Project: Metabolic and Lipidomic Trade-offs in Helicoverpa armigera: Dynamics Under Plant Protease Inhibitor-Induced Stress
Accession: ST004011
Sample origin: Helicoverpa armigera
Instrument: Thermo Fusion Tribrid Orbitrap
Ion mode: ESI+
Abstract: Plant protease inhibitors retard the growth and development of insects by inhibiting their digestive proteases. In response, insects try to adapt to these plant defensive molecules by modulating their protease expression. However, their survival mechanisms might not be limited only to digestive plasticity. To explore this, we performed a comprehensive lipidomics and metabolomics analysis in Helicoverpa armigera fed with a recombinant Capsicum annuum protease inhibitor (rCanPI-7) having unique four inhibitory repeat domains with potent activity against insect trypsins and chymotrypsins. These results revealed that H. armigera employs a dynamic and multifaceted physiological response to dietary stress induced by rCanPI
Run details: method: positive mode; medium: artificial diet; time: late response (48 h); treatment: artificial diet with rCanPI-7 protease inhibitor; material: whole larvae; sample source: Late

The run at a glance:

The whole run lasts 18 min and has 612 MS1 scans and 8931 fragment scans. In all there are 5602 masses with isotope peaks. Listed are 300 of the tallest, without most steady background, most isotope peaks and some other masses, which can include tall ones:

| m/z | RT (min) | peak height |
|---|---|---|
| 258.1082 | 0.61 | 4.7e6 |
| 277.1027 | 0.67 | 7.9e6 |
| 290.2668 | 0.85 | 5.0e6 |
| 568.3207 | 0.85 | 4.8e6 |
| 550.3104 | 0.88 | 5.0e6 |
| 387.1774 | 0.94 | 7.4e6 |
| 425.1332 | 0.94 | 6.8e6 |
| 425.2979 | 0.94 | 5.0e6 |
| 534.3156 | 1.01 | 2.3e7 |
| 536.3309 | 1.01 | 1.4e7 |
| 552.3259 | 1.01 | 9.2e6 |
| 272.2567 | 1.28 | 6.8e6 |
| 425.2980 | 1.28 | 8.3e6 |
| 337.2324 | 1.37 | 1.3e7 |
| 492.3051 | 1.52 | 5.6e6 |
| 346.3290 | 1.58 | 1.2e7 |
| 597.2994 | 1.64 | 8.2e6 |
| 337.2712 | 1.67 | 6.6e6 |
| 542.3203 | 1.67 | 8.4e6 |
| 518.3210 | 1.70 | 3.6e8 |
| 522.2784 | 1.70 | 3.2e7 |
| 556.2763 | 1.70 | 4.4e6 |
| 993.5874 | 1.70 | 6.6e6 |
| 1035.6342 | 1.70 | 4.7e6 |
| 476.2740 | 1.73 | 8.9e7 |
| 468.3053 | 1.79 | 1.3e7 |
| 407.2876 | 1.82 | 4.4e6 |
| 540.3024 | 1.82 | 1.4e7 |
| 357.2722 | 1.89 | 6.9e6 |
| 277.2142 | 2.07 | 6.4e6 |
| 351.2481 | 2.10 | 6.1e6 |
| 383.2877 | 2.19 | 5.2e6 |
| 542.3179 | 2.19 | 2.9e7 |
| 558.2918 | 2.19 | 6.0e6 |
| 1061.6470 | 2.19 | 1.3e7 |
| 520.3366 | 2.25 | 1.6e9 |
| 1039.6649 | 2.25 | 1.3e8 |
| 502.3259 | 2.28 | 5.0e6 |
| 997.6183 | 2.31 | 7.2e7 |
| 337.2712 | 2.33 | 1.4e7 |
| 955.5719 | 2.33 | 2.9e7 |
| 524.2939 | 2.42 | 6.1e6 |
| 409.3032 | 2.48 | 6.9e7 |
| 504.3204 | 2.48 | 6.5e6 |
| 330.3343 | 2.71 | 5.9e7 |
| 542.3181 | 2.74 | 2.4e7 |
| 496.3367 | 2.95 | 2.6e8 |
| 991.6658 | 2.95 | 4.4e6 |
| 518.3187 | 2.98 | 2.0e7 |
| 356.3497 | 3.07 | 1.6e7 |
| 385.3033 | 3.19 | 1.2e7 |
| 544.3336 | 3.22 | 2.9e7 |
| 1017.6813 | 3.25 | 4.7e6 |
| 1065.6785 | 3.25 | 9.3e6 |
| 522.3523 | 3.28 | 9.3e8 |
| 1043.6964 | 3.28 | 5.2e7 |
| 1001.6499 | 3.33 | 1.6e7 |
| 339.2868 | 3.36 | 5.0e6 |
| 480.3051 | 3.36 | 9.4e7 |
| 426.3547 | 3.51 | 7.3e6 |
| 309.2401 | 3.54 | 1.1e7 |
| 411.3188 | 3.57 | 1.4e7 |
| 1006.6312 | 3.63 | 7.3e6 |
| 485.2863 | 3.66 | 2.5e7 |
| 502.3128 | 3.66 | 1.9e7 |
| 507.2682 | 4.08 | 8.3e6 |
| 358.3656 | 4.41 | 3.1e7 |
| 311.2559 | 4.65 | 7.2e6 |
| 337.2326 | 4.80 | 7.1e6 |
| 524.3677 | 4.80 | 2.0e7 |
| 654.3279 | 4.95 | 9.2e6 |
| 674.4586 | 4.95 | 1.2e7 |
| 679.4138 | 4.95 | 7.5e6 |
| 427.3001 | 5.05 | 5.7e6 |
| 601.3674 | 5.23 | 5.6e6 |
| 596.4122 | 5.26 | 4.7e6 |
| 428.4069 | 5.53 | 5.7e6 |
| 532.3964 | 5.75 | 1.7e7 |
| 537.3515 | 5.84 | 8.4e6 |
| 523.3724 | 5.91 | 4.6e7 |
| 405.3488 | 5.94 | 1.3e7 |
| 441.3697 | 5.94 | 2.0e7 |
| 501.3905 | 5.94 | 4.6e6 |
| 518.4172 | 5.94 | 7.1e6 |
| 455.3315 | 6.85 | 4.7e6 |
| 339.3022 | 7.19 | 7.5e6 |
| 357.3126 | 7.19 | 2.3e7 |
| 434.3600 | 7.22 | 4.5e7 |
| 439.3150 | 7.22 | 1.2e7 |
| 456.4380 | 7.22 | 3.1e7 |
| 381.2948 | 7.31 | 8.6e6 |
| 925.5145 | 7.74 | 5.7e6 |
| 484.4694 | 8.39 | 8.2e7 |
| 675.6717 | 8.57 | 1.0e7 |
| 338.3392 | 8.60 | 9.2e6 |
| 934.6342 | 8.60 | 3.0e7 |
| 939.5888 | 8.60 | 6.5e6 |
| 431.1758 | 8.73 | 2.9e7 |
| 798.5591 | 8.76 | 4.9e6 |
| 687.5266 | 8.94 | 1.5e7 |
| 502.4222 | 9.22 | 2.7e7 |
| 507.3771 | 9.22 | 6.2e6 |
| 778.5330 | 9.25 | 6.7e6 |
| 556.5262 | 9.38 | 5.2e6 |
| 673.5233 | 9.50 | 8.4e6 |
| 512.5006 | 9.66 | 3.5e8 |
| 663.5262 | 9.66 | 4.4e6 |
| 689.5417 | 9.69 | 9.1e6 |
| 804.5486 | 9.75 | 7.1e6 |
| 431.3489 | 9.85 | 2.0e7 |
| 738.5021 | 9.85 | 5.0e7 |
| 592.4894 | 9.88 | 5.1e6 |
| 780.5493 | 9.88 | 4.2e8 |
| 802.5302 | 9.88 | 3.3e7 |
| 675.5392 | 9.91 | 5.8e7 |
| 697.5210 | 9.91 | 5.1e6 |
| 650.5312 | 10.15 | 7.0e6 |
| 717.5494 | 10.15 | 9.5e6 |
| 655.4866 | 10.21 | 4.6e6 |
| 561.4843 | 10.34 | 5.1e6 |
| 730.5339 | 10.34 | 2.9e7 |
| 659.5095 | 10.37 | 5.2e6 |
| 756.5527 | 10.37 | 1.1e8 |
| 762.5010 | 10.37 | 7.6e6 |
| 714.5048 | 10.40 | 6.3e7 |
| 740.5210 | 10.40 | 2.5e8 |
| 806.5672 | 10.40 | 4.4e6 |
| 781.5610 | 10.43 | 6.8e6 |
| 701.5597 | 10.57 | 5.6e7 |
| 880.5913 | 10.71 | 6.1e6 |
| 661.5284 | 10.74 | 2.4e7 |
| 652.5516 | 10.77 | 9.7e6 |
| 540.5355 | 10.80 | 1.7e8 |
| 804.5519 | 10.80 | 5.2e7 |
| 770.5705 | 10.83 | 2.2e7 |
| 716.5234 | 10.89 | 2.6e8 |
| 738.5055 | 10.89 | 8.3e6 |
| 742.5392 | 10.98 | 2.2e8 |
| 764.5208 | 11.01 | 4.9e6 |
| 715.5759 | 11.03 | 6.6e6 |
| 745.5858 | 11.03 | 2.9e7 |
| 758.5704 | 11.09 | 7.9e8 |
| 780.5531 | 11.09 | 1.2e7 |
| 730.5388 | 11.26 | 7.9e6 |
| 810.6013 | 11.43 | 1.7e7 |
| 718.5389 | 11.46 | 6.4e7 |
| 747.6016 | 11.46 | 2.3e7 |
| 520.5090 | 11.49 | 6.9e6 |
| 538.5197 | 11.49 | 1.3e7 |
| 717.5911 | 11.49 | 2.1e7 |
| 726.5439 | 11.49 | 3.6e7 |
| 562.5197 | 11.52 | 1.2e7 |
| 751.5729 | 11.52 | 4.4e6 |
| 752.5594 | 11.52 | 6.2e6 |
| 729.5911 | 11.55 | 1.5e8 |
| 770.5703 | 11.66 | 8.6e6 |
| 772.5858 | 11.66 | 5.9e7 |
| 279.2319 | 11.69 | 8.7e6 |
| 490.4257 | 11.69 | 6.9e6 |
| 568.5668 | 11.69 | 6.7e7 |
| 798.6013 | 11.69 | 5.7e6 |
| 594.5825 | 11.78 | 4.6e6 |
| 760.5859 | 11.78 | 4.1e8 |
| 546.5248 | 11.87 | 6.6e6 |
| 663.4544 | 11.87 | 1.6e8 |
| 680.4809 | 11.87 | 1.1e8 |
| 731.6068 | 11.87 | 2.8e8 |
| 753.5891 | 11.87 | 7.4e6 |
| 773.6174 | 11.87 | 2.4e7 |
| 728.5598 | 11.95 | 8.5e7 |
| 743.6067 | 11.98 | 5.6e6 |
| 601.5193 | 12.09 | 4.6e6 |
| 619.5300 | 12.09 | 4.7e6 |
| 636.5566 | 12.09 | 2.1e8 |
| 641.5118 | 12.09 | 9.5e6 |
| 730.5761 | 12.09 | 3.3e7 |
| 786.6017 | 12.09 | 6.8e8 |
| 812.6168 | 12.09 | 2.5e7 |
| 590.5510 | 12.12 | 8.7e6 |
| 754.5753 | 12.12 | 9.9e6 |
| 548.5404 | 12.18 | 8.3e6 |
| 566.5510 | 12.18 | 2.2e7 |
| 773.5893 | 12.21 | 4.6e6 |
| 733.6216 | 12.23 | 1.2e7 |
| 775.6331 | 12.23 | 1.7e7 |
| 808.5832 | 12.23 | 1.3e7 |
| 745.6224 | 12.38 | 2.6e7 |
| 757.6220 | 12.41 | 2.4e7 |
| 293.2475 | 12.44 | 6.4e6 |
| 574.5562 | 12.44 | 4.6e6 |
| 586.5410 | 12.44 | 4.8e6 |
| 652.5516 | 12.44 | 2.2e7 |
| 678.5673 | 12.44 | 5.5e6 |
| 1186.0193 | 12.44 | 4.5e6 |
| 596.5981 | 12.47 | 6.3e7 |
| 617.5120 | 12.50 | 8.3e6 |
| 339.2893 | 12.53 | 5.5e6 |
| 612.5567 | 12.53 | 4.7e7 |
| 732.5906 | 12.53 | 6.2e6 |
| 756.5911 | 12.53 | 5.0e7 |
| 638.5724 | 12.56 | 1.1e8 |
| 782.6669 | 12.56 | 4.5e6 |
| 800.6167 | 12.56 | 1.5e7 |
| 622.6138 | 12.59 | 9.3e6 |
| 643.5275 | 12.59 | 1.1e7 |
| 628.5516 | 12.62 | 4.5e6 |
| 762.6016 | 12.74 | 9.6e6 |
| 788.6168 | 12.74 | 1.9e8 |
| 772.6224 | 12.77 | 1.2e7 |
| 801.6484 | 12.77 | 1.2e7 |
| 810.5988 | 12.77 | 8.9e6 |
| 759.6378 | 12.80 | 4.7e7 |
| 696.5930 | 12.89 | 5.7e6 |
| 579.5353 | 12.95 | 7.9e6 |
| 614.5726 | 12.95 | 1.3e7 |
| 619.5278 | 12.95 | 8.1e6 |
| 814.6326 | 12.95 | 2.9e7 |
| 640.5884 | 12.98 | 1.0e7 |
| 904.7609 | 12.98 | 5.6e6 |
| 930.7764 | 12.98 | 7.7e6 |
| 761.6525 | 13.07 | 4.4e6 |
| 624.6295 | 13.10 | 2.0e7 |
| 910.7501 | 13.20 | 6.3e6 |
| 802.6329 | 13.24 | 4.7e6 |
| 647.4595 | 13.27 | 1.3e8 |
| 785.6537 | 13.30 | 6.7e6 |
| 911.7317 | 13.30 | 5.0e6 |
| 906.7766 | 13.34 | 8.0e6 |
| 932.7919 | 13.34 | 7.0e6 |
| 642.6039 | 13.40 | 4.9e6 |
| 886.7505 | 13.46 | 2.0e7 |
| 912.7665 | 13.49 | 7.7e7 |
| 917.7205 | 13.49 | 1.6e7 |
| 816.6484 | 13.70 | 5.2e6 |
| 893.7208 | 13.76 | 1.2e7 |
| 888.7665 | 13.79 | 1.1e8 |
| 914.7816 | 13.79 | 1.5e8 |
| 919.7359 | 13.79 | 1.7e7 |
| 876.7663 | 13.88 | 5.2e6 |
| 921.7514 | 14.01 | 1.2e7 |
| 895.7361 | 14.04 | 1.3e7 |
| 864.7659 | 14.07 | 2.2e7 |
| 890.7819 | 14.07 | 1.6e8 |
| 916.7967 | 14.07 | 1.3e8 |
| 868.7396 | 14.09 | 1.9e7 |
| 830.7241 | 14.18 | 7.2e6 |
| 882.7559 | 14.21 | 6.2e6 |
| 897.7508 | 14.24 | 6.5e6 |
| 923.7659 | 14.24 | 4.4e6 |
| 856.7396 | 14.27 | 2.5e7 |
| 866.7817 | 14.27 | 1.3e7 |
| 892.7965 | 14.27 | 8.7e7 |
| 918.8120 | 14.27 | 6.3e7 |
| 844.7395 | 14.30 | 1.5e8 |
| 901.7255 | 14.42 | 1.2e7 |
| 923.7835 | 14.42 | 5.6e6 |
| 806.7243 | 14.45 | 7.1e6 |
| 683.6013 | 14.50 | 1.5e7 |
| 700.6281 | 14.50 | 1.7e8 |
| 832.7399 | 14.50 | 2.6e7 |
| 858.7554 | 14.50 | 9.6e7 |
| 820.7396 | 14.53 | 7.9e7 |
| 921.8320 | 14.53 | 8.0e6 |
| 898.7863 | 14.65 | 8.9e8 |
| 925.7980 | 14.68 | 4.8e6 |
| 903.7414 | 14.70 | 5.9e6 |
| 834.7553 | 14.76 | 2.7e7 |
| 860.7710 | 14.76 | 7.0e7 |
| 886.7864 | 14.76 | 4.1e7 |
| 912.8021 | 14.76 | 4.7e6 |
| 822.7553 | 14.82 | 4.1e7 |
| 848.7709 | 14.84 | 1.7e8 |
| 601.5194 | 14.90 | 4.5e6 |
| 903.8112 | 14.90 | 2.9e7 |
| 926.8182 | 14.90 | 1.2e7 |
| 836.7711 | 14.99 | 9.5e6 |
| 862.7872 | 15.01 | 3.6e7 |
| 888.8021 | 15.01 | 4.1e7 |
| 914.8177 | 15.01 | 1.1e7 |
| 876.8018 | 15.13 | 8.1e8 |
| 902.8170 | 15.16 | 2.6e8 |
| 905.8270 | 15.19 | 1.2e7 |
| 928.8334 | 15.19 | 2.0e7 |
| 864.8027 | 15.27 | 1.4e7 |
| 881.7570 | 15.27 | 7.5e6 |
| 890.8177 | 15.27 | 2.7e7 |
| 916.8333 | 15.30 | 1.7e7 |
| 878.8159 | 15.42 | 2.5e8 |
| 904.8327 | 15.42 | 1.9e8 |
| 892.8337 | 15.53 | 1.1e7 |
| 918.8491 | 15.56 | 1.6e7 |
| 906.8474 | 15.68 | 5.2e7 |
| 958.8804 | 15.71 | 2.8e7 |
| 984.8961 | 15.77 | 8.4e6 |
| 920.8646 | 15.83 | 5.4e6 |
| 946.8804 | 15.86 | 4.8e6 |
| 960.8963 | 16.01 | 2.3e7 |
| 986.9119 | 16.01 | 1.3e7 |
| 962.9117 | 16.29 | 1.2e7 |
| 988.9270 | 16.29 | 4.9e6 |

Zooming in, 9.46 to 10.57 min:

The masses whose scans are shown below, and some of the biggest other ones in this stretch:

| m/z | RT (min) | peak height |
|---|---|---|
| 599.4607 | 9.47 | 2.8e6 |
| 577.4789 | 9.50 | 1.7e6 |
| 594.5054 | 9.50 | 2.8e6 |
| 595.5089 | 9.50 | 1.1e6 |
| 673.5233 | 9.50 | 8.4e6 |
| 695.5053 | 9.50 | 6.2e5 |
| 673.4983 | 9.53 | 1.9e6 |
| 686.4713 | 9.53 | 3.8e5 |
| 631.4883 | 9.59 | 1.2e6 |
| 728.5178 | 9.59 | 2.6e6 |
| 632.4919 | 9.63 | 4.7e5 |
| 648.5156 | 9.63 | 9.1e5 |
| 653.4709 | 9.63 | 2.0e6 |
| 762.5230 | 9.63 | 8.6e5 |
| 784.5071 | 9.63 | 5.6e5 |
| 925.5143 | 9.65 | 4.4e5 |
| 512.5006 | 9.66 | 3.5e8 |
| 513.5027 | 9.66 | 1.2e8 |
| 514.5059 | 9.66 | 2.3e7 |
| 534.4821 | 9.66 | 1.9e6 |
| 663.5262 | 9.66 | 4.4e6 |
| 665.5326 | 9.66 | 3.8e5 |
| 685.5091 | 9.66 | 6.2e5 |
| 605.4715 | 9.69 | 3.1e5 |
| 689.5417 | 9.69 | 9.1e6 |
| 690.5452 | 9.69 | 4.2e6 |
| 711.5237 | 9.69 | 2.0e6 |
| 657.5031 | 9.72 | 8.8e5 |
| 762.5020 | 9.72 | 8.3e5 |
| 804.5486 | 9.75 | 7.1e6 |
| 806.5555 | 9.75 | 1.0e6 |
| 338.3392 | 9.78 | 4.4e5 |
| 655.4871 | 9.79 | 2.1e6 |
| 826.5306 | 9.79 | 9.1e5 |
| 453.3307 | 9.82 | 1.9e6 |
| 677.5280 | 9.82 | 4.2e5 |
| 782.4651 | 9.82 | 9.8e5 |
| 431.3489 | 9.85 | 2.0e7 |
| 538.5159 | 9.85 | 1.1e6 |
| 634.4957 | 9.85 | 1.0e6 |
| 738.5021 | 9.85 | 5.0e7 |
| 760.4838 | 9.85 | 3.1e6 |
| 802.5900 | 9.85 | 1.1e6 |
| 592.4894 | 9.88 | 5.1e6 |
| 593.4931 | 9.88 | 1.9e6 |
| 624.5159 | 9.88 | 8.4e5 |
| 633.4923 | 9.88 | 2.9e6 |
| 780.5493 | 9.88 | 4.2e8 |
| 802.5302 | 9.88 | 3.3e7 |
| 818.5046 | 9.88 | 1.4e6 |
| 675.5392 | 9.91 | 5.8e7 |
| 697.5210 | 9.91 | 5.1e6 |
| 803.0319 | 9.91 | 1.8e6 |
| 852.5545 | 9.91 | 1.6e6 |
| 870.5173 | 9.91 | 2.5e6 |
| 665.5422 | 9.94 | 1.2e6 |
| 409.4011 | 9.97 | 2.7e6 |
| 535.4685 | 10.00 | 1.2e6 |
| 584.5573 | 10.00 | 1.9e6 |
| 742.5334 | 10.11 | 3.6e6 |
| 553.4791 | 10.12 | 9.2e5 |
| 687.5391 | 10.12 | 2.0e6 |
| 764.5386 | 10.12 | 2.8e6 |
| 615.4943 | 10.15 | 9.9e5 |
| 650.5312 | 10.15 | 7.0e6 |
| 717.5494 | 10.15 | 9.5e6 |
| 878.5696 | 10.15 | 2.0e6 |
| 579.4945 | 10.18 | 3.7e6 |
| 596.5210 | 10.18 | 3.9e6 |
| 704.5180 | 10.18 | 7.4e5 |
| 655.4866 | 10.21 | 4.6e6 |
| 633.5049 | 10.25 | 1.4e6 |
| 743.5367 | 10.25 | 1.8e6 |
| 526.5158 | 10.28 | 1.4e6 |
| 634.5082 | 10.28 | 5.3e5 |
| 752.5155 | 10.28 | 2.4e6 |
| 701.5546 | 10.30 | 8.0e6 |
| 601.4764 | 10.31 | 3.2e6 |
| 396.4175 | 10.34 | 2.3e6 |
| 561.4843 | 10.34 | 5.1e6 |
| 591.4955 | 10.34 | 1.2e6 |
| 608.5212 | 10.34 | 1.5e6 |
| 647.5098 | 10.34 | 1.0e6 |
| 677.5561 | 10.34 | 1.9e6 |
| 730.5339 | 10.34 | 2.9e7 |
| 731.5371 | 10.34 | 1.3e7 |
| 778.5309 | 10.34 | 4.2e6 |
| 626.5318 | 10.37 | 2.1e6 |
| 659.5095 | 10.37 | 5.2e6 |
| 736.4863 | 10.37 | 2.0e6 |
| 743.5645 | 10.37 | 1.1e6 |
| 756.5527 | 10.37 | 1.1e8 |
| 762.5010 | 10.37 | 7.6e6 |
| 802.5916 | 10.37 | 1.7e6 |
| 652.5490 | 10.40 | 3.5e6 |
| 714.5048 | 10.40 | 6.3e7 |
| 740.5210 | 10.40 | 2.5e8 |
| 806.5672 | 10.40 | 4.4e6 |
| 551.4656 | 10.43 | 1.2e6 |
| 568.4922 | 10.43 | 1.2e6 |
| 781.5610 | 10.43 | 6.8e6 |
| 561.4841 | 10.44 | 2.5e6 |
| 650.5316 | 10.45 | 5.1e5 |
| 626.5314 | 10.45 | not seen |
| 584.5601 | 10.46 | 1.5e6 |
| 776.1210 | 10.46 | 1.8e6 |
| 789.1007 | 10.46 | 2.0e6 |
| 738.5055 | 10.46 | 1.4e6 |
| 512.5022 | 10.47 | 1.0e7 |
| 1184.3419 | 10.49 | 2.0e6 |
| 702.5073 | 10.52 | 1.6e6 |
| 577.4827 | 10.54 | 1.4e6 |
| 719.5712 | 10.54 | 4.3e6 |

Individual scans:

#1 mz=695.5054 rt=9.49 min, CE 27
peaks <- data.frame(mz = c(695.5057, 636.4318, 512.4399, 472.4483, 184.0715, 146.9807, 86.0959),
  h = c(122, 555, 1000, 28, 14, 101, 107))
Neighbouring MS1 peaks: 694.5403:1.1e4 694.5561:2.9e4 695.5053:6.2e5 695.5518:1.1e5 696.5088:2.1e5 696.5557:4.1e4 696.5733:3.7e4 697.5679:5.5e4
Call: Ion C37H73N2NaO6P+, likely [M+Na]+ of C37H73N2O6P; structure open.
Peak assignments: 695.5057 precursor | 636.4318 C34H64NNaO6P+ (loss of C3H9N) | 86.0959 C5H12N+

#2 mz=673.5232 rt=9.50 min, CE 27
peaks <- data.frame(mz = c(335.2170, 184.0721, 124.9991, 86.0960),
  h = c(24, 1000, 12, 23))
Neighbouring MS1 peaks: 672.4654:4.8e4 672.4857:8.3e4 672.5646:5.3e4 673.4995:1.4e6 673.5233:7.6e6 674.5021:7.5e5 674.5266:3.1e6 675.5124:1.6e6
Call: Comes out with scan 1, and the two masses fit one molecule, C37H73N2O6P, as [M+Na]+ there and [M+H]+ here. That would make the ion C37H74N2O6P+.
Peak assignments: 184.0721 C5H15NO4P+

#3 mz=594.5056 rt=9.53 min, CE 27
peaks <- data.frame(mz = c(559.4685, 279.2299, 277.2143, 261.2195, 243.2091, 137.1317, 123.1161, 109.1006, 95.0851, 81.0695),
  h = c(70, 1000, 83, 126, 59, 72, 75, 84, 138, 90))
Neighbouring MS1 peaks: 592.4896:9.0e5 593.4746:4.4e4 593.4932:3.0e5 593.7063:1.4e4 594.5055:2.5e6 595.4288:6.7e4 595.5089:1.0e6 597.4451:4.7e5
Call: Ion C36H68NO5+, likely [M+NH4]+ of C36H64O5; structure open. Likely class: Fatty Acyls.
Peak assignments: 559.4685 C36H63O4+ (loss of H2O + NH3) | 279.2299 C18H31O2+ | 277.2143 C18H29O2+ | 261.2195 C18H29O+ | 243.2091 C18H27+ | 137.1317 C10H17+ | 123.1161 C9H15+ | 109.1006 C8H13+ | 95.0851 C7H11+ | 81.0695 C6H9+

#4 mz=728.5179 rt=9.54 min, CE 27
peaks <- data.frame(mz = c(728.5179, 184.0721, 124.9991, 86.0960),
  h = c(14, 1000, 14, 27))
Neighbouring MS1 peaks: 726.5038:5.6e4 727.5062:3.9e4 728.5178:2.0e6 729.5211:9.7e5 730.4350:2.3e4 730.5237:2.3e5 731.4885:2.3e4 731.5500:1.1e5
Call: Lipid PC 32:3 (C40H74NO8P, [M+H]+); chains and positions are not fixed.
Peak assignments: 728.5179 precursor | 184.0721 C5H15NO4P+

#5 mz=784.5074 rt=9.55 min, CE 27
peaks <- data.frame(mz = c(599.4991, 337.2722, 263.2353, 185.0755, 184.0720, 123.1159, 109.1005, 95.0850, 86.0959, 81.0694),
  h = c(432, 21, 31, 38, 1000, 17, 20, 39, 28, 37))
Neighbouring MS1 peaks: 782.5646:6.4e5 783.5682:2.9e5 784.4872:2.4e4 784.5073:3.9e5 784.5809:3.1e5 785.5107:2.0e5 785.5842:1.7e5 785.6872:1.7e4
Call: Ion formula probably C40H76NNaO10P+. This ion alone may not settle the call.

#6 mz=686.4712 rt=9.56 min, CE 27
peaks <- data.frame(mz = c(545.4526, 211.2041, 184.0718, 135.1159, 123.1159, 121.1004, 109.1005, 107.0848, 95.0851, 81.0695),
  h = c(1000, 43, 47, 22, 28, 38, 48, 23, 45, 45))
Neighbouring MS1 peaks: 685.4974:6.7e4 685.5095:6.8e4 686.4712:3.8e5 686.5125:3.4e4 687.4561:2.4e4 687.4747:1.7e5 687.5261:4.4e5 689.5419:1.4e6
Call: The ion is C37H69NO8P+. Likely class: Glycerophospholipids.
Peak assignments: 545.4526 C35H61O4+ (loss of C2H8NO4P) | 211.2041 C14H27O+ | 184.0718 C5H15NO4P+ | 109.1005 C8H13+ | 95.0851 C7H11+ | 81.0695 C6H9+

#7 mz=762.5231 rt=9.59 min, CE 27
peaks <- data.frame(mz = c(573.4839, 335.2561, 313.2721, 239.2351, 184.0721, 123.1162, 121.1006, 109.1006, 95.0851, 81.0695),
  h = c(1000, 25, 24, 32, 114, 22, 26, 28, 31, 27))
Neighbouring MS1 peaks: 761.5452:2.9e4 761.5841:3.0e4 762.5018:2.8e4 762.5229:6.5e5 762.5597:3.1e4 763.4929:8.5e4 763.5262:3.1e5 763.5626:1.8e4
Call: Ion C40H77NO10P+, likely [M+NH4]+ of C40H73O10P; structure open. Likely class: Glycerophospholipids.
Peak assignments: 573.4839 C37H65O4+ | 184.0721 C5H15NO4P+

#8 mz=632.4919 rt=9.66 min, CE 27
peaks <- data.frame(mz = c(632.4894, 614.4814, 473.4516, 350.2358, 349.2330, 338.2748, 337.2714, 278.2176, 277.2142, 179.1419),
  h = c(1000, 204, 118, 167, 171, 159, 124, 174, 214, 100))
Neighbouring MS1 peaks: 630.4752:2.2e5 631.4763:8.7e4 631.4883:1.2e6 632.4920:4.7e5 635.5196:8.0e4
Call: Ion formula probably C39H67O6+.

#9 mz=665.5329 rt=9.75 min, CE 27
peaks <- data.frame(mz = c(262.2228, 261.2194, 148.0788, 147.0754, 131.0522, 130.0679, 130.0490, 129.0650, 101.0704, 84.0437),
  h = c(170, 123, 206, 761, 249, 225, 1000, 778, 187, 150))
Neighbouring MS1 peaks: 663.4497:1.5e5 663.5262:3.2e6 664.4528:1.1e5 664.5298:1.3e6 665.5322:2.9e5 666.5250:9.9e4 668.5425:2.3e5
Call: Small ions: 101.0704 C4H9N2O+.

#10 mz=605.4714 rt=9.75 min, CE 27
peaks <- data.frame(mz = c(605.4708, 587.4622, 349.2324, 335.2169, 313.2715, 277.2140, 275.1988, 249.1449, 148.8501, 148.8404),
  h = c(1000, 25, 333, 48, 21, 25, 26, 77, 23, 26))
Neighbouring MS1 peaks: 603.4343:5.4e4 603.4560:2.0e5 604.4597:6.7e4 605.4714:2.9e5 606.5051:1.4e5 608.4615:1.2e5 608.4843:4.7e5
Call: Formula candidates: C32H65N2O8+, score 0.27.

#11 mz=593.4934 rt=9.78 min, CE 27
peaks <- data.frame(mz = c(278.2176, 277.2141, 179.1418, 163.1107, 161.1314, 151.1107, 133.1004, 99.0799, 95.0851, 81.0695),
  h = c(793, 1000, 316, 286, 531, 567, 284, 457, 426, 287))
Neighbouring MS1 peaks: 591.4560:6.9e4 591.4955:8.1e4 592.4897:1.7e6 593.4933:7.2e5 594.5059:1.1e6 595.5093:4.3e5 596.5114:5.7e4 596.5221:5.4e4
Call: Small ions: 95.0851 C7H11+, 81.0695 C6H9+.

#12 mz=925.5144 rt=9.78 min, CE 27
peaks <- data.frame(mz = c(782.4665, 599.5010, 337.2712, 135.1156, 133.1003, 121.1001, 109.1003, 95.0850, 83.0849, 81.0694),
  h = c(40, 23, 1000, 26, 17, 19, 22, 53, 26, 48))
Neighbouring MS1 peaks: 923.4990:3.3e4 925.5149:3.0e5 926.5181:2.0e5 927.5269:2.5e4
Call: [M+H]+ of C45H82O15P2; probably DLCL 36:4, CCCCCC=CC=CCCCCCCCCC(=O)OCC(O)COP(=O)(O)OCC(O)COP(=O)(O)OCC(O)COC(=O)CCCCCCCCC=CC=CCCCCC or a near isomer. Likely class: Glycerophospholipids.
Peak assignments: 337.2712 C21H37O3+ | 95.0850 C7H11+ | 81.0694 C6H9+
Structure candidates for C45H82O15P2 [M+H]+, most likely first: 39% DLCL 36:4, CCCCCC=CC=CCCCCCCCCC(=O)OCC(O)COP(=O)(O)OCC(O)COP(=O)(O)OCC(O)COC(=O)CCCCCCCCC=CC=CCCCCC | 61% not listed

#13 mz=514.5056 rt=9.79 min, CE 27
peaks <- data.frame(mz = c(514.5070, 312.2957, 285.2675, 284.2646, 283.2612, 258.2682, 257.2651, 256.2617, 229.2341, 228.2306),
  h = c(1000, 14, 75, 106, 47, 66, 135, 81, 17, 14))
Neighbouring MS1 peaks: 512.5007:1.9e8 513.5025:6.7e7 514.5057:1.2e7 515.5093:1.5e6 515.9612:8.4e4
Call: Ion formula probably C32H66NO3+. The selected precursor is its M+2 isotope peak.

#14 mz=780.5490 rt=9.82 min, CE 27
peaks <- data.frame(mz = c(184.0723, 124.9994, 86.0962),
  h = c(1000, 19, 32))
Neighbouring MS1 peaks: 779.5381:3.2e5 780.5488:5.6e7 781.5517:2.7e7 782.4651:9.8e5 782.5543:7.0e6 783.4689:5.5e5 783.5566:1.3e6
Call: Likely the lipid PC 36:5 (C44H78NO8P, [M+H]+). This ion alone may not settle the call.
Peak assignments: 184.0723 C5H15NO4P+

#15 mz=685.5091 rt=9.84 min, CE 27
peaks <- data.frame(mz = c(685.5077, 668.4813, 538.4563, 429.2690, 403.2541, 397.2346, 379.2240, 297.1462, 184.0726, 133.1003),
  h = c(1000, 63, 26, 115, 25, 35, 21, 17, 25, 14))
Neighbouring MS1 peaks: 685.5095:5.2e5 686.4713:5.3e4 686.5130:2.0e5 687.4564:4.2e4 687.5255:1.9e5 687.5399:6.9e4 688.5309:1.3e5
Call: Ion C39H70N2NaO6+, likely [M+Na]+ of C39H70N2O6; structure open.
Peak assignments: 685.5077 precursor | 668.4813 C39H67NNaO6+ (loss of NH3) | 429.2690 C23H38N2NaO4+ | 379.2240 C20H31N2O5+ | 133.1003 C10H13+
Structure candidates for C39H70N2O6 [M+Na]+, most likely first: 11% CCCCCC=CCC=CC(CCCCCCC(=O)NC(CCC(N)=O)C(=O)O)OC(=O)CCCCCCCCCCCCCCC (in silico) | 89% not listed

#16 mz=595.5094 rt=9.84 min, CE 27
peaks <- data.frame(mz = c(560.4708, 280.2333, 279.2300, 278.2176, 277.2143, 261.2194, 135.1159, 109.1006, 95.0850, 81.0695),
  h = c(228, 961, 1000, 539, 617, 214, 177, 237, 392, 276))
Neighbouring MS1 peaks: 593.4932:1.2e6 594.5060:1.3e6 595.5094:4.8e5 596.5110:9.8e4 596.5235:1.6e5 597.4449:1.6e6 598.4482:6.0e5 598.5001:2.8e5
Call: Ion C36H68NO5+, likely [M+NH4]+ of C36H64O5; structure open. The selected precursor is its M+1 isotope peak.

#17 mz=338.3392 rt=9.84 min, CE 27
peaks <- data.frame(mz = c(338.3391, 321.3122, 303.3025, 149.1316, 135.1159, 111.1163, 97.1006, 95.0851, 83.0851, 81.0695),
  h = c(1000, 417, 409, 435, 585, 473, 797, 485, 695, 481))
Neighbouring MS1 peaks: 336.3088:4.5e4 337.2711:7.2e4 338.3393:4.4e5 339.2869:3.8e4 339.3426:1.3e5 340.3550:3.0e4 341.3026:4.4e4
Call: Ion C22H44NO+, likely [M+H]+ of C22H43NO; structure open. Likely class: Fatty Acyls.
Peak assignments: 338.3391 precursor | 321.3122 C22H41O+ (loss of NH3) | 303.3025 C22H39+ (loss of H2O + NH3) | 149.1316 C11H17+ | 135.1159 C10H15+ | 111.1163 C8H15+ | 97.1006 C7H13+ | 95.0851 C7H11+ | 83.0851 C6H11+ | 81.0695 C6H9+

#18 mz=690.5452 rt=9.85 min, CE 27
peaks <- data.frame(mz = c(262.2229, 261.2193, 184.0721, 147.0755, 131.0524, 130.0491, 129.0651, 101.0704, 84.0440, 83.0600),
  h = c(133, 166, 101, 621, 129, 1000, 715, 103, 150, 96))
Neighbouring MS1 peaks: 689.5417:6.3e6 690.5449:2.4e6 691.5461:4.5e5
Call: Ion C41H73N2O6+, likely [M+H]+ of C41H72N2O6; structure open. The selected precursor is its M+1 isotope peak.

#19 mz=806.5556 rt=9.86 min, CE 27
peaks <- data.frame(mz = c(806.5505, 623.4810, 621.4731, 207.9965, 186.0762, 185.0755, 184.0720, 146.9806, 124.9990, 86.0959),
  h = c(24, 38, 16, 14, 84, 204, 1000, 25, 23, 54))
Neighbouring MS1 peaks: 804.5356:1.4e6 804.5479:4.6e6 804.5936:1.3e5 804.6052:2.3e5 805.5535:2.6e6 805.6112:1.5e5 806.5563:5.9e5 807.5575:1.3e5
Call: Likely the lipid PC 38:7 (C46H78NO8P, [M+H]+). The selected precursor is its M+2 isotope peak.

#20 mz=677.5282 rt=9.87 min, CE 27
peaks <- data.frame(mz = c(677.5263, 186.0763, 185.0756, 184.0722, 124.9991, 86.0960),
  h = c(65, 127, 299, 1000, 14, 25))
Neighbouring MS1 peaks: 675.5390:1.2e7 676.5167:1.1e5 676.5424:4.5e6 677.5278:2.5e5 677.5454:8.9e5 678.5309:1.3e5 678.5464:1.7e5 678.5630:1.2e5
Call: Ion C36H74N2O7P+, likely [M+NH4]+ of C36H70NO7P; structure open. The spectrum may be mixed.
Peak assignments: 677.5263 precursor | 184.0722 C5H15NO4P+

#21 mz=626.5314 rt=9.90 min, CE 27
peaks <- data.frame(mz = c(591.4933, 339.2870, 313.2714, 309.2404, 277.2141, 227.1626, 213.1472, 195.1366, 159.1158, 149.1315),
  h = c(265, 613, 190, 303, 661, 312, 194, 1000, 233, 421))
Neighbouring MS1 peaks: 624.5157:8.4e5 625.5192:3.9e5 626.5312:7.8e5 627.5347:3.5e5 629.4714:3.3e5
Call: Ion formula probably C37H72NO6+.
Peak assignments: 591.4933 C37H67O5+ (loss of H2O + NH3) | 339.2870 C21H39O3+ | 313.2714 C19H37O3+ | 309.2404 C19H33O3+ | 277.2141 C18H29O2+ | 227.1626 C13H23O3+ | 213.1472 C12H21O3+ | 195.1366 C12H19O2+ | 159.1158 C12H15+ | 149.1315 C11H17+

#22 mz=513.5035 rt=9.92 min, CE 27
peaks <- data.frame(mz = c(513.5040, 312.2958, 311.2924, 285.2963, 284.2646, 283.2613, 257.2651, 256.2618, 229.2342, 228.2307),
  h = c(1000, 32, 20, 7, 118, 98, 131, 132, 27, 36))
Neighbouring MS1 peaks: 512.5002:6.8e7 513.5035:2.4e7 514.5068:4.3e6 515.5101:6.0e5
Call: The ion is C32H66NO3+. The selected precursor is its M+1 isotope peak.

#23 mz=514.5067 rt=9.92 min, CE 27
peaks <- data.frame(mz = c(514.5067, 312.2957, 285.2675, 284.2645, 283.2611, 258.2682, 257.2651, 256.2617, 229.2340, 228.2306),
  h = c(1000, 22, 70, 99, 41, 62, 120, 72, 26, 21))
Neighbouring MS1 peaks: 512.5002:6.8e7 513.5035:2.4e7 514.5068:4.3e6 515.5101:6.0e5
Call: Ion formula probably C32H66NO3+. The selected precursor is its M+2 isotope peak.

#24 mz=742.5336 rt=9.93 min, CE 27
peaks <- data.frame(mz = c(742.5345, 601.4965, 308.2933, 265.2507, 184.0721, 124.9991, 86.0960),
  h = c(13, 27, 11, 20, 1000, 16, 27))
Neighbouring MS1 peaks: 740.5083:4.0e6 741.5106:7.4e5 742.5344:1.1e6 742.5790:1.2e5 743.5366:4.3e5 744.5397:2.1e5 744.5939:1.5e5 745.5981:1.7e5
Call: Ion formula probably C41H77NO8P+.
Peak assignments: 742.5345 precursor | 184.0721 C5H15NO4P+

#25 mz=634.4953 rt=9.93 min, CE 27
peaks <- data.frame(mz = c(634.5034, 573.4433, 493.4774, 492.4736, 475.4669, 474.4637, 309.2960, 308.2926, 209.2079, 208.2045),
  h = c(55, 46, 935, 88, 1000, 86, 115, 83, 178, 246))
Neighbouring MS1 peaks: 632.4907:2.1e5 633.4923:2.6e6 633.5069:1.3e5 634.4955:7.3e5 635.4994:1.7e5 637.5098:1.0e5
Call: The ion is C34H70N2O6P+. The selected precursor is its M+1 isotope peak.

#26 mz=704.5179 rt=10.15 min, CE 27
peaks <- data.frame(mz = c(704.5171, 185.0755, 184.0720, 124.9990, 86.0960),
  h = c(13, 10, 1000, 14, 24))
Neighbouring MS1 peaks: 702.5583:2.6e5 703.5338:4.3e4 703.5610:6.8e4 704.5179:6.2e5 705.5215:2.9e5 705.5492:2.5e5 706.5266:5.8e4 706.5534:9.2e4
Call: Ion C38H75NO8P+, likely [M+H]+ of C38H74NO8P; structure open. Likely class: Glycerophospholipids.
Peak assignments: 704.5171 precursor | 184.0720 C5H15NO4P+

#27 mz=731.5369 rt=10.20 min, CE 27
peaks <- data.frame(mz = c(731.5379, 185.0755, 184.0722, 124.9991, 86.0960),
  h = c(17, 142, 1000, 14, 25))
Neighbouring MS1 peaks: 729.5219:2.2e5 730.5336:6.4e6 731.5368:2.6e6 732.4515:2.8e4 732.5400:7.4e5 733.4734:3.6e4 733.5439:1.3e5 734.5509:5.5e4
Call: Ion formula probably C40H77NO8P+. The selected precursor is its M+1 isotope peak.

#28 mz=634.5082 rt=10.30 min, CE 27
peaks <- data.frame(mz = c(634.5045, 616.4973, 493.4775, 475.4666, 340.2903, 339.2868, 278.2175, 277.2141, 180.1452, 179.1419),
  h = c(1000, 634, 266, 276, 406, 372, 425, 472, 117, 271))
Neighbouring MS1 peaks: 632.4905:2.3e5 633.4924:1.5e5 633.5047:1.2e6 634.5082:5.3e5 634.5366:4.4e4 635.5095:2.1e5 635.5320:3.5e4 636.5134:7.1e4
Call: Ion formula probably C39H69O6+.

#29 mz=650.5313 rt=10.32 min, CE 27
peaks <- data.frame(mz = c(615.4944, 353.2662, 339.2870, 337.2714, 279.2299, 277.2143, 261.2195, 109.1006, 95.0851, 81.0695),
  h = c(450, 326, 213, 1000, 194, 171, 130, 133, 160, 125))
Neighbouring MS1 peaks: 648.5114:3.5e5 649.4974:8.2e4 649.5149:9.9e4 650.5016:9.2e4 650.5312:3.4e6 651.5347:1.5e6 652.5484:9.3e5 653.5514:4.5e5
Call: Ion C39H72NO6+, likely [M+NH4]+ of C39H68O6; structure open. Likely class: Glycerolipids.
Peak assignments: 615.4944 C39H67O5+ (loss of H2O + NH3) | 353.2662 C21H37O4+ | 339.2870 C21H39O3+ | 337.2714 C21H37O3+ | 279.2299 C18H31O2+ | 277.2143 C18H29O2+ | 261.2195 C18H29O+ | 109.1006 C8H13+ | 95.0851 C7H11+ | 81.0695 C6H9+

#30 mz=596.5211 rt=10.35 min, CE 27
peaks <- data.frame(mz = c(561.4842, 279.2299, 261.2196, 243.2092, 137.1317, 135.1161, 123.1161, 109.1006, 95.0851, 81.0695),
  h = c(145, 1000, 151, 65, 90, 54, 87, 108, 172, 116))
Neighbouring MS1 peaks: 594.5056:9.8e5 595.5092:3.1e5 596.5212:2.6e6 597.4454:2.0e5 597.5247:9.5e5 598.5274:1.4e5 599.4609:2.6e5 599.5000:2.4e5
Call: Ion C36H70NO5+, likely [M+NH4]+ of C36H66O5; structure open. Likely class: Fatty Acyls.
Peak assignments: 561.4842 C36H65O4+ (loss of H2O + NH3) | 279.2299 C18H31O2+ | 261.2196 C18H29O+ | 243.2092 C18H27+ | 137.1317 C10H17+ | 135.1161 C10H15+ | 123.1161 C9H15+ | 109.1006 C8H13+ | 95.0851 C7H11+ | 81.0695 C6H9+
Structure candidates for C36H66O5 [M+NH4]+, most likely first: 8% CCCCCCC(O)CC=CCCCCCCCC(=O)OC(CC=CCCCCCCCC(=O)O)CCCCCC | 3% CCCCCCC(O)CC=CCCCCCCCC(=O)OC(=O)CCCCCCCC=CCC(O)CCCCCC | 89% not listed

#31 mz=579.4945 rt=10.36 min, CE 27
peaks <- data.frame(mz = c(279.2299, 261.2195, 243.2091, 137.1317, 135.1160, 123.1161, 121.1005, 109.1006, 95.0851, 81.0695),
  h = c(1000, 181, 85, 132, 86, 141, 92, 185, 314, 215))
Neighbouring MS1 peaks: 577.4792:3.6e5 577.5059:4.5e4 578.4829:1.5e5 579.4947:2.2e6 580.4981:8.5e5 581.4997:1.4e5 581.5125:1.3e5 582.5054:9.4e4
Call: Elutes with scan 30, and the two masses fit one molecule, C36H66O5, as [M+NH4]+ there and [M+H]+ here. So this ion is probably C36H67O5+.
Peak assignments: 279.2299 C18H31O2+ | 261.2195 C18H29O+ | 243.2091 C18H27+ | 137.1317 C10H17+ | 135.1160 C10H15+ | 123.1161 C9H15+ | 121.1005 C9H13+ | 109.1006 C8H13+ | 95.0851 C7H11+ | 81.0695 C6H9+
Structure candidates for C36H66O5 [M+H]+, most likely first: 14% CCCCCCC(O)CC=CCCCCCCCC(=O)OC(CC=CCCCCCCCC(=O)O)CCCCCC | 7% CCCCCCC(CCCCCCCCCCC(=O)O)OC(=O)CCCCCCCC=CCC1OC1CCCCC (in silico) | 5% CCCCCC=CCC(CCCCCCCCC(=O)O)OC(CC=CCCCCC)CCCCCCCCC(=O)O | 3% CCCCCC=CCCC(CCCCCCCC(=O)O)OC(CCC=CCCCCC)CCCCCCCC(=O)O | 71% not listed

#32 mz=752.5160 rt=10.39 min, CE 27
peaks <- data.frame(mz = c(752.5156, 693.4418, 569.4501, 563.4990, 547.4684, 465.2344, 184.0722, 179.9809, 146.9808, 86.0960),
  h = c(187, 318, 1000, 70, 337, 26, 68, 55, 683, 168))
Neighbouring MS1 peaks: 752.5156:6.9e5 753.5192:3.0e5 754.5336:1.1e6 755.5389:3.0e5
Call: Ion C40H76NNaO8P+, likely [M+Na]+ of C40H76NO8P; structure open. Likely class: Glycerophospholipids.
Peak assignments: 752.5156 precursor | 693.4418 C37H67NaO8P+ (loss of C3H9N) | 179.9809 C5H4NNaO3P+ | 146.9808 C2H5NaO4P+ | 86.0960 C5H12N+

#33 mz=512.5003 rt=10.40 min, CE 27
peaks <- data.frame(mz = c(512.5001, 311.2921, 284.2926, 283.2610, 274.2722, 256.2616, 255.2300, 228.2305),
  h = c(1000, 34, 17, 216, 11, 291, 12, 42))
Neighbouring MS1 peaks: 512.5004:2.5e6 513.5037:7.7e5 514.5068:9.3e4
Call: The ion is C32H66NO3+.
Peak assignments: 512.5001 precursor | 311.2921 C20H39O2+ | 284.2926 C18H38NO+ | 283.2610 C18H35O2+ | 256.2616 C16H34NO+ | 255.2300 C16H31O2+ | 228.2305 C14H30NO+

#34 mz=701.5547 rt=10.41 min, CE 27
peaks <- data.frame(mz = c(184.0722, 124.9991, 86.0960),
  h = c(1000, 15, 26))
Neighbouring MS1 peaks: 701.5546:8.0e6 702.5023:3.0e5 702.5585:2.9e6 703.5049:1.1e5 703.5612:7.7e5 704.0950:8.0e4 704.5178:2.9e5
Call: Ion C39H78N2O6P+, likely [M+H]+ of C39H77N2O6P; structure open.
Peak assignments: 184.0722 C5H15NO4P+

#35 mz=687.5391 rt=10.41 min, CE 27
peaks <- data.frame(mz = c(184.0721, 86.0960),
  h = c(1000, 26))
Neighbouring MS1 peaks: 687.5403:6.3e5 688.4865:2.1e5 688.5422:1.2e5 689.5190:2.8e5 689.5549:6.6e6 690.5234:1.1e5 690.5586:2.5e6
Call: Ion C38H76N2O6P+, likely [M+H]+ of C38H75N2O6P; structure open. Likely class: Sphingolipids.
Peak assignments: 184.0721 C5H15NO4P+

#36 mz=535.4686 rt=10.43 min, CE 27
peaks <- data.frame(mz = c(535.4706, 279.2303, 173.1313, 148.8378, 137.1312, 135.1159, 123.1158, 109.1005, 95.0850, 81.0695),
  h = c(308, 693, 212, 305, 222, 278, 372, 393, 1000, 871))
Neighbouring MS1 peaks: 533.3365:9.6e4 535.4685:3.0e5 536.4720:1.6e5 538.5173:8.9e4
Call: The ion is C34H63O4+.
Peak assignments: 535.4706 precursor | 279.2303 C18H31O2+ | 173.1313 C13H17+ | 137.1312 C10H17+ | 135.1159 C10H15+ | 123.1158 C9H15+ | 109.1005 C8H13+ | 95.0850 C7H11+ | 81.0695 C6H9+

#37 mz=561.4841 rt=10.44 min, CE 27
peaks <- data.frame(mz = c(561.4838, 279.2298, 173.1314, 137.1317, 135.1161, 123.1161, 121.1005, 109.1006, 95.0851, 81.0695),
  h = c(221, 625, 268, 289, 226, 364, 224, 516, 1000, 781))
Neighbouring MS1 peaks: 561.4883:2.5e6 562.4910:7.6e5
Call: The ion is C36H65O4+.
Peak assignments: 561.4838 precursor | 279.2298 C18H31O2+ | 173.1314 C13H17+ | 137.1317 C10H17+ | 135.1161 C10H15+ | 123.1161 C9H15+ | 121.1005 C9H13+ | 109.1006 C8H13+ | 95.0851 C7H11+ | 81.0695 C6H9+

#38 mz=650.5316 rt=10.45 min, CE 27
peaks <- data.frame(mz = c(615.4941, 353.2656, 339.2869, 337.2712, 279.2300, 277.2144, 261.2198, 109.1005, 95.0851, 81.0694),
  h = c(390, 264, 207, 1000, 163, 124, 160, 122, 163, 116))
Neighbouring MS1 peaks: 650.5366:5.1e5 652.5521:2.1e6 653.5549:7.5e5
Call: Ion C39H72NO6+, likely [M+NH4]+ of C39H68O6; structure open.
Peak assignments: 615.4941 C39H67O5+ (loss of H2O + NH3) | 353.2656 C21H37O4+ | 339.2869 C21H39O3+ | 337.2712 C21H37O3+ | 279.2300 C18H31O2+ | 277.2144 C18H29O2+ | 261.2198 C18H29O+ | 109.1005 C8H13+ | 95.0851 C7H11+ | 81.0694 C6H9+

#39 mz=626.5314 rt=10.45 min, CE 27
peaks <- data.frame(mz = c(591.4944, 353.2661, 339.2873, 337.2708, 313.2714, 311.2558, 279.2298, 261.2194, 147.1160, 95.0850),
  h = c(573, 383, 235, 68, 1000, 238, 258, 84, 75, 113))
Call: Ion formula probably C37H72NO6+.
Peak assignments: 591.4944 C37H67O5+ (loss of H2O + NH3) | 353.2661 C21H37O4+ | 339.2873 C21H39O3+ | 337.2708 C21H37O3+ | 313.2714 C19H37O3+ | 311.2558 C19H35O3+ | 279.2298 C18H31O2+ | 261.2194 C18H29O+ | 147.1160 C11H15+ | 95.0850 C7H11+

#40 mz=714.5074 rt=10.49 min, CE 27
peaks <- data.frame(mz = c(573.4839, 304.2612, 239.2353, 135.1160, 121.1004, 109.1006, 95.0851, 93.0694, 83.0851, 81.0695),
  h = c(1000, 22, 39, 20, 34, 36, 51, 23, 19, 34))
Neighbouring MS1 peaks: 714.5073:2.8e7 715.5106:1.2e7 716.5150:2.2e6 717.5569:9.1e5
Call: phosphatidylethanolamine; PE 34:3; C39H72NO8P; [M+H]+.
Peak assignments: 573.4839 C37H65O4+ (loss of C2H8NO4P) | 95.0851 C7H11+

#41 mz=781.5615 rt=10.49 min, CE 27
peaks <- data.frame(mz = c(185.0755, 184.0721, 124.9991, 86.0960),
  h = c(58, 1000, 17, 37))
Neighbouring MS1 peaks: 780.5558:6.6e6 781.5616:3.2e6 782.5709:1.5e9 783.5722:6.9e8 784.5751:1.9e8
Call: Likely the lipid PC 36:5 (C44H78NO8P, [M+H]+). The selected precursor is its M+1 isotope peak.

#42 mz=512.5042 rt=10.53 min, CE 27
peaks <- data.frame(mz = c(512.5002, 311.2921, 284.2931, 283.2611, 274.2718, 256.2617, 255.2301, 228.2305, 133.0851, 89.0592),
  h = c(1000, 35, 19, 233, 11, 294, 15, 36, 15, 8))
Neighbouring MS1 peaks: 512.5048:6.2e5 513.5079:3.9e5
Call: The ion is C32H66NO3+.
Peak assignments: 512.5002 precursor | 311.2921 C20H39O2+ | 284.2931 C18H38NO+ | 283.2611 C18H35O2+ | 256.2617 C16H34NO+ | 255.2301 C16H31O2+ | 228.2305 C14H30NO+

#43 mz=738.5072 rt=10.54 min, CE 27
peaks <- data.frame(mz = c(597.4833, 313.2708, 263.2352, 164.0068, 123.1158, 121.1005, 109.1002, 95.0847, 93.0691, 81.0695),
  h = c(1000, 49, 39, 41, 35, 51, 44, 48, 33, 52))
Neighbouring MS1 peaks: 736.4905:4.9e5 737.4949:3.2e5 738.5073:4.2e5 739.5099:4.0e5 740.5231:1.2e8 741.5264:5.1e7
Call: Level 3: PE 36:5 | C41H72NO8P | [M+H]+. Sum composition; the individual chains are not resolved.
Peak assignments: 597.4833 C39H65O4+ (loss of C2H8NO4P) | 313.2708 C19H37O3+ | 121.1005 C9H13+ | 109.1002 C8H13+ | 95.0847 C7H11+ | 81.0695 C6H9+

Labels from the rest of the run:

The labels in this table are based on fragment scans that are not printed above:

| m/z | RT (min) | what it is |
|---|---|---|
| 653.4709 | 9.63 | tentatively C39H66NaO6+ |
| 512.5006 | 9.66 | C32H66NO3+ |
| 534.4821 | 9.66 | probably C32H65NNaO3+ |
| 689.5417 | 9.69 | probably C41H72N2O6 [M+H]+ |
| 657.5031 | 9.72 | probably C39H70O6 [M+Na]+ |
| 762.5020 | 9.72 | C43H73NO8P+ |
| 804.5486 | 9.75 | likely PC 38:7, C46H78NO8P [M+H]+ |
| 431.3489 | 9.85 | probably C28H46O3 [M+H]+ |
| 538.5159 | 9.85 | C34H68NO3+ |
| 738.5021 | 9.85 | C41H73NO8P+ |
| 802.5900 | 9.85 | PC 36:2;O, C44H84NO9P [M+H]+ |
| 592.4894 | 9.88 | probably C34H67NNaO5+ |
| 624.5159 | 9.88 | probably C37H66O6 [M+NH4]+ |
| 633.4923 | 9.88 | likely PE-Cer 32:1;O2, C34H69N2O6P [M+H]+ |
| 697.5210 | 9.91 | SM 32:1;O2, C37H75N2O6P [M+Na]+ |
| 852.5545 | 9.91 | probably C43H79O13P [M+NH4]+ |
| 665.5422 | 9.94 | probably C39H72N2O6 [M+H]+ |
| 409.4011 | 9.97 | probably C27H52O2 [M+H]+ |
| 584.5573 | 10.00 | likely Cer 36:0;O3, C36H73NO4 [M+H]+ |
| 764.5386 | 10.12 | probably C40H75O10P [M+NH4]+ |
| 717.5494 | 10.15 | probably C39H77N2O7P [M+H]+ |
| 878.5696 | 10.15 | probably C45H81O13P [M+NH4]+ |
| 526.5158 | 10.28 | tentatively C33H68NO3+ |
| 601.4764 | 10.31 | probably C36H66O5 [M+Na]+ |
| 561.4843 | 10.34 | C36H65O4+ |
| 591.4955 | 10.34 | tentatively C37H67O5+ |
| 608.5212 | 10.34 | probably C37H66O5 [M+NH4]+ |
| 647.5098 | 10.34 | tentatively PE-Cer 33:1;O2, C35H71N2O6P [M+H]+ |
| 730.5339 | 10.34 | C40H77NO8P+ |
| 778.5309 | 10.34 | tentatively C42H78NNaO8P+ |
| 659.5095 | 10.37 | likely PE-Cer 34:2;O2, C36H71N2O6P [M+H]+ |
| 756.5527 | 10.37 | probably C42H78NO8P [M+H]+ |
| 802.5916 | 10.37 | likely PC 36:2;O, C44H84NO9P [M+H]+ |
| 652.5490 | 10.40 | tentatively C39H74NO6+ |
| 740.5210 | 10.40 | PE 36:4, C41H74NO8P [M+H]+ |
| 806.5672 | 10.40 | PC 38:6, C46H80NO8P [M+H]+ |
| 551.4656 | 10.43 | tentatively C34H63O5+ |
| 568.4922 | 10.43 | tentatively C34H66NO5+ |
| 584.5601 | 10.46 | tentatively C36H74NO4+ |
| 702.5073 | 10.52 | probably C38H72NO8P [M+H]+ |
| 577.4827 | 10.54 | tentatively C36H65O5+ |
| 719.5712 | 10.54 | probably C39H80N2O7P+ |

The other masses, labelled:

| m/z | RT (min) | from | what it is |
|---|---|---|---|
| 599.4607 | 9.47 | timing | probably [M+Na]+ of the molecule that gives 594.5054 (C36H64O5) |
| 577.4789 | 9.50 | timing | probably [M+H]+ of the molecule that gives 594.5054 (C36H64O5) |
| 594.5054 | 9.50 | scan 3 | probably C36H64O5 [M+NH4]+ |
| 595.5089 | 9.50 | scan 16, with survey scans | probably an isotope peak of 594.5054 |
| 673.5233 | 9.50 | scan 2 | probably C37H73N2O6P [M+H]+ |
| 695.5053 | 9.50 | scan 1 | probably C37H73N2O6P [M+Na]+ |
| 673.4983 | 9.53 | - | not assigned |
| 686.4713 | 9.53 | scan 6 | C37H69NO8P+ |
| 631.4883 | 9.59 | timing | probably [M+H]+ of the molecule that gives 653.4709 (tentatively C39H66O6) |
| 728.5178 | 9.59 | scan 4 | PC 32:3, C40H74NO8P [M+H]+ |
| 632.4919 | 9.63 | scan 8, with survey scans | probably an isotope peak of 631.4883 |
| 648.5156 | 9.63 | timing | probably [M+NH4]+ of the molecule that gives 653.4709 (tentatively C39H66O6) |
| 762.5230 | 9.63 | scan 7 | probably C40H73O10P [M+NH4]+ |
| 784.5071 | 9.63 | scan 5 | tentatively C40H76NNaO10P+ |
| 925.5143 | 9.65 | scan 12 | likely DLCL 36:4 or an isomer, C45H82O15P2 [M+H]+ |
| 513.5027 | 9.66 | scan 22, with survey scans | probably an isotope peak of 512.5006 |
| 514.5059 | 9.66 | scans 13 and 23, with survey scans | probably an isotope peak of 512.5006 |
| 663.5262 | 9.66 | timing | probably [M+H]+ of the molecule that gives 685.5091 (C39H70N2O6) |
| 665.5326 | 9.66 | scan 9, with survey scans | probably an isotope peak of 663.5262 |
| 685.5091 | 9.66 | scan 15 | probably C39H70N2O6 [M+Na]+ |
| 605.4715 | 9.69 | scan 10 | not assigned |
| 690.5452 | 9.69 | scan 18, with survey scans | probably an isotope peak of 689.5417 |
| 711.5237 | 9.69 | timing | probably [M+Na]+ of the molecule that gives 689.5417 (C41H72N2O6) |
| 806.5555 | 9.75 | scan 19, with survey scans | probably an isotope peak of 804.5486 |
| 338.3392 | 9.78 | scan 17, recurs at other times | probably C22H43NO [M+H]+ (perhaps background, or a peak's tail) |
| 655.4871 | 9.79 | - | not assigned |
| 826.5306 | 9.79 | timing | probably [M+Na]+ of the molecule that gives 804.5486 (likely PC 38:7) |
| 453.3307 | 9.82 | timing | probably [M+Na]+ of the molecule that gives 431.3489 (C28H46O3) |
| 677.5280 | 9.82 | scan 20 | probably C36H70NO7P [M+NH4]+ (the spectrum may be mixed) |
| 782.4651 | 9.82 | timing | probably [M+2Na-H]+ of the molecule that gives 738.5021 (C41H72NO8P) |
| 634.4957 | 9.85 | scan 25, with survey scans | probably an isotope peak of 633.4923 |
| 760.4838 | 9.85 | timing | probably [M+Na]+ of the molecule that gives 738.5021 (C41H72NO8P) |
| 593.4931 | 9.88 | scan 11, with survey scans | probably an isotope peak of 592.4894 |
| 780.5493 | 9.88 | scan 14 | likely PC 36:5, C44H78NO8P [M+H]+ |
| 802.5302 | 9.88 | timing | probably [M+Na]+ of the molecule that gives 780.5493 (likely PC 36:5) |
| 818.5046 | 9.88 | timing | probably [M+K]+ of the molecule that gives 780.5493 (likely PC 36:5) |
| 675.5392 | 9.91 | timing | probably [M+H]+ of the molecule that gives 697.5210 (SM 32:1;O2) |
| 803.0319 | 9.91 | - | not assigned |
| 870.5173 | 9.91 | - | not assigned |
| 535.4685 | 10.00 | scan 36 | C34H63O4+ |
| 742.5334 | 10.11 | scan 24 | tentatively C41H77NO8P+ |
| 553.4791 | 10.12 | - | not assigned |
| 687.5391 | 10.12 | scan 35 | probably C38H75N2O6P [M+H]+ |
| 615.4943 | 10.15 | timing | probably [M+H-H2O]+ of the molecule that gives 650.5312 (C39H68O6) |
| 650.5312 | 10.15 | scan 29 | probably C39H68O6 [M+NH4]+ |
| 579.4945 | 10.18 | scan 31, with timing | probably [M+H]+ of the molecule that gives 596.5210 (C36H66O5) |
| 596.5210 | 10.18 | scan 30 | probably C36H66O5 [M+NH4]+ |
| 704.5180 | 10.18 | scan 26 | probably C38H74NO8P [M+H]+ |
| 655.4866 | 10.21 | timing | probably [M+Na]+ of the molecule that gives 650.5312 (C39H68O6) |
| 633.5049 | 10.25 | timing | probably [M+H]+ of the molecule that gives 650.5312 (C39H68O6) |
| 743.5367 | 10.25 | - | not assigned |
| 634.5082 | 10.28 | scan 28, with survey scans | probably an isotope peak of 633.5049 |
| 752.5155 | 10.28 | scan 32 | probably C40H76NO8P [M+Na]+ |
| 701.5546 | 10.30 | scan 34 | probably C39H77N2O6P [M+H]+ |
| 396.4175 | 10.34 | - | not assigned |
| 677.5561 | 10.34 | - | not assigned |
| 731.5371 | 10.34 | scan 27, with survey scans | probably an isotope peak of 730.5339 |
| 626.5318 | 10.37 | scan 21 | tentatively C37H72NO6+ |
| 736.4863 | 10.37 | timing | probably [M+Na]+ of the molecule that gives 714.5048 (PE 34:3) |
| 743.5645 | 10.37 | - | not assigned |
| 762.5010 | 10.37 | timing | probably [M+Na]+ of the molecule that gives 740.5210 (PE 36:4) |
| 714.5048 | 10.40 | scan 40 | PE 34:3, C39H72NO8P [M+H]+ |
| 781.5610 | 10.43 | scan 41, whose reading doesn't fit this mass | not assigned |
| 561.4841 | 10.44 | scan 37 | C36H65O4+ |
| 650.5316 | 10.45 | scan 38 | probably C39H68O6 [M+NH4]+ |
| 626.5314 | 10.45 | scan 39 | tentatively C37H72NO6+ (not in the survey scan, so doubtful) |
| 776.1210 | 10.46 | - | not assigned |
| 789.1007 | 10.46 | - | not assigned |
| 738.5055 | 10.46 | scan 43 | PE 36:5, C41H72NO8P [M+H]+ |
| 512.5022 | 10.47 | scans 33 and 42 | C32H66NO3+ |
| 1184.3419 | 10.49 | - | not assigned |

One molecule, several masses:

- At 9.50 min, 3 masses probably come from one molecule, C36H64O5: 594.5054 [M+NH4]+, 577.4789 [M+H]+ and 599.4607 [M+Na]+.
- At 9.63 min, 3 masses probably come from one molecule, C39H66O6: 653.4709 [M+Na]+, 631.4883 [M+H]+ and 648.5156 [M+NH4]+.
- At 9.66 min, 2 masses probably come from one molecule, C39H70N2O6: 685.5091 [M+Na]+ and 663.5262 [M+H]+.
- At 9.69 min, 2 masses probably come from one molecule, C41H72N2O6: 689.5417 [M+H]+ and 711.5237 [M+Na]+.
- At 9.75 min, 2 masses probably come from one molecule, likely PC 38:7 (C46H78NO8P): 804.5486 [M+H]+ and 826.5306 [M+Na]+.
- At 9.85 min, 2 masses probably come from one molecule, C28H46O3: 431.3489 [M+H]+ and 453.3307 [M+Na]+.
- At 9.85 min, 3 masses probably come from one molecule, C41H72NO8P: 738.5021 [M+H]+, 760.4838 [M+Na]+ and 782.4651 [M+2Na-H]+.
- At 9.88 min, 3 masses probably come from one molecule, likely PC 36:5 (C44H78NO8P): 780.5493 [M+H]+, 802.5302 [M+Na]+ and 818.5046 [M+K]+.
- At 9.91 min, 2 masses probably come from one molecule, SM 32:1;O2 (C37H75N2O6P): 697.5210 [M+Na]+ and 675.5392 [M+H]+.
- At 10.15 min, 4 masses probably come from one molecule, C39H68O6: 650.5312 [M+NH4]+, 633.5049 [M+H]+, 655.4866 [M+Na]+ and 615.4943 [M+H-H2O]+.
- At 10.18 min, 2 masses probably come from one molecule, C36H66O5: 596.5210 [M+NH4]+ and 579.4945 [M+H]+.
- At 10.40 min, 2 masses probably come from one molecule, PE 34:3 (C39H72NO8P): 714.5048 [M+H]+ and 736.4863 [M+Na]+.
- At 10.40 min, 2 masses probably come from one molecule, PE 36:4 (C41H74NO8P): 740.5210 [M+H]+ and 762.5010 [M+Na]+.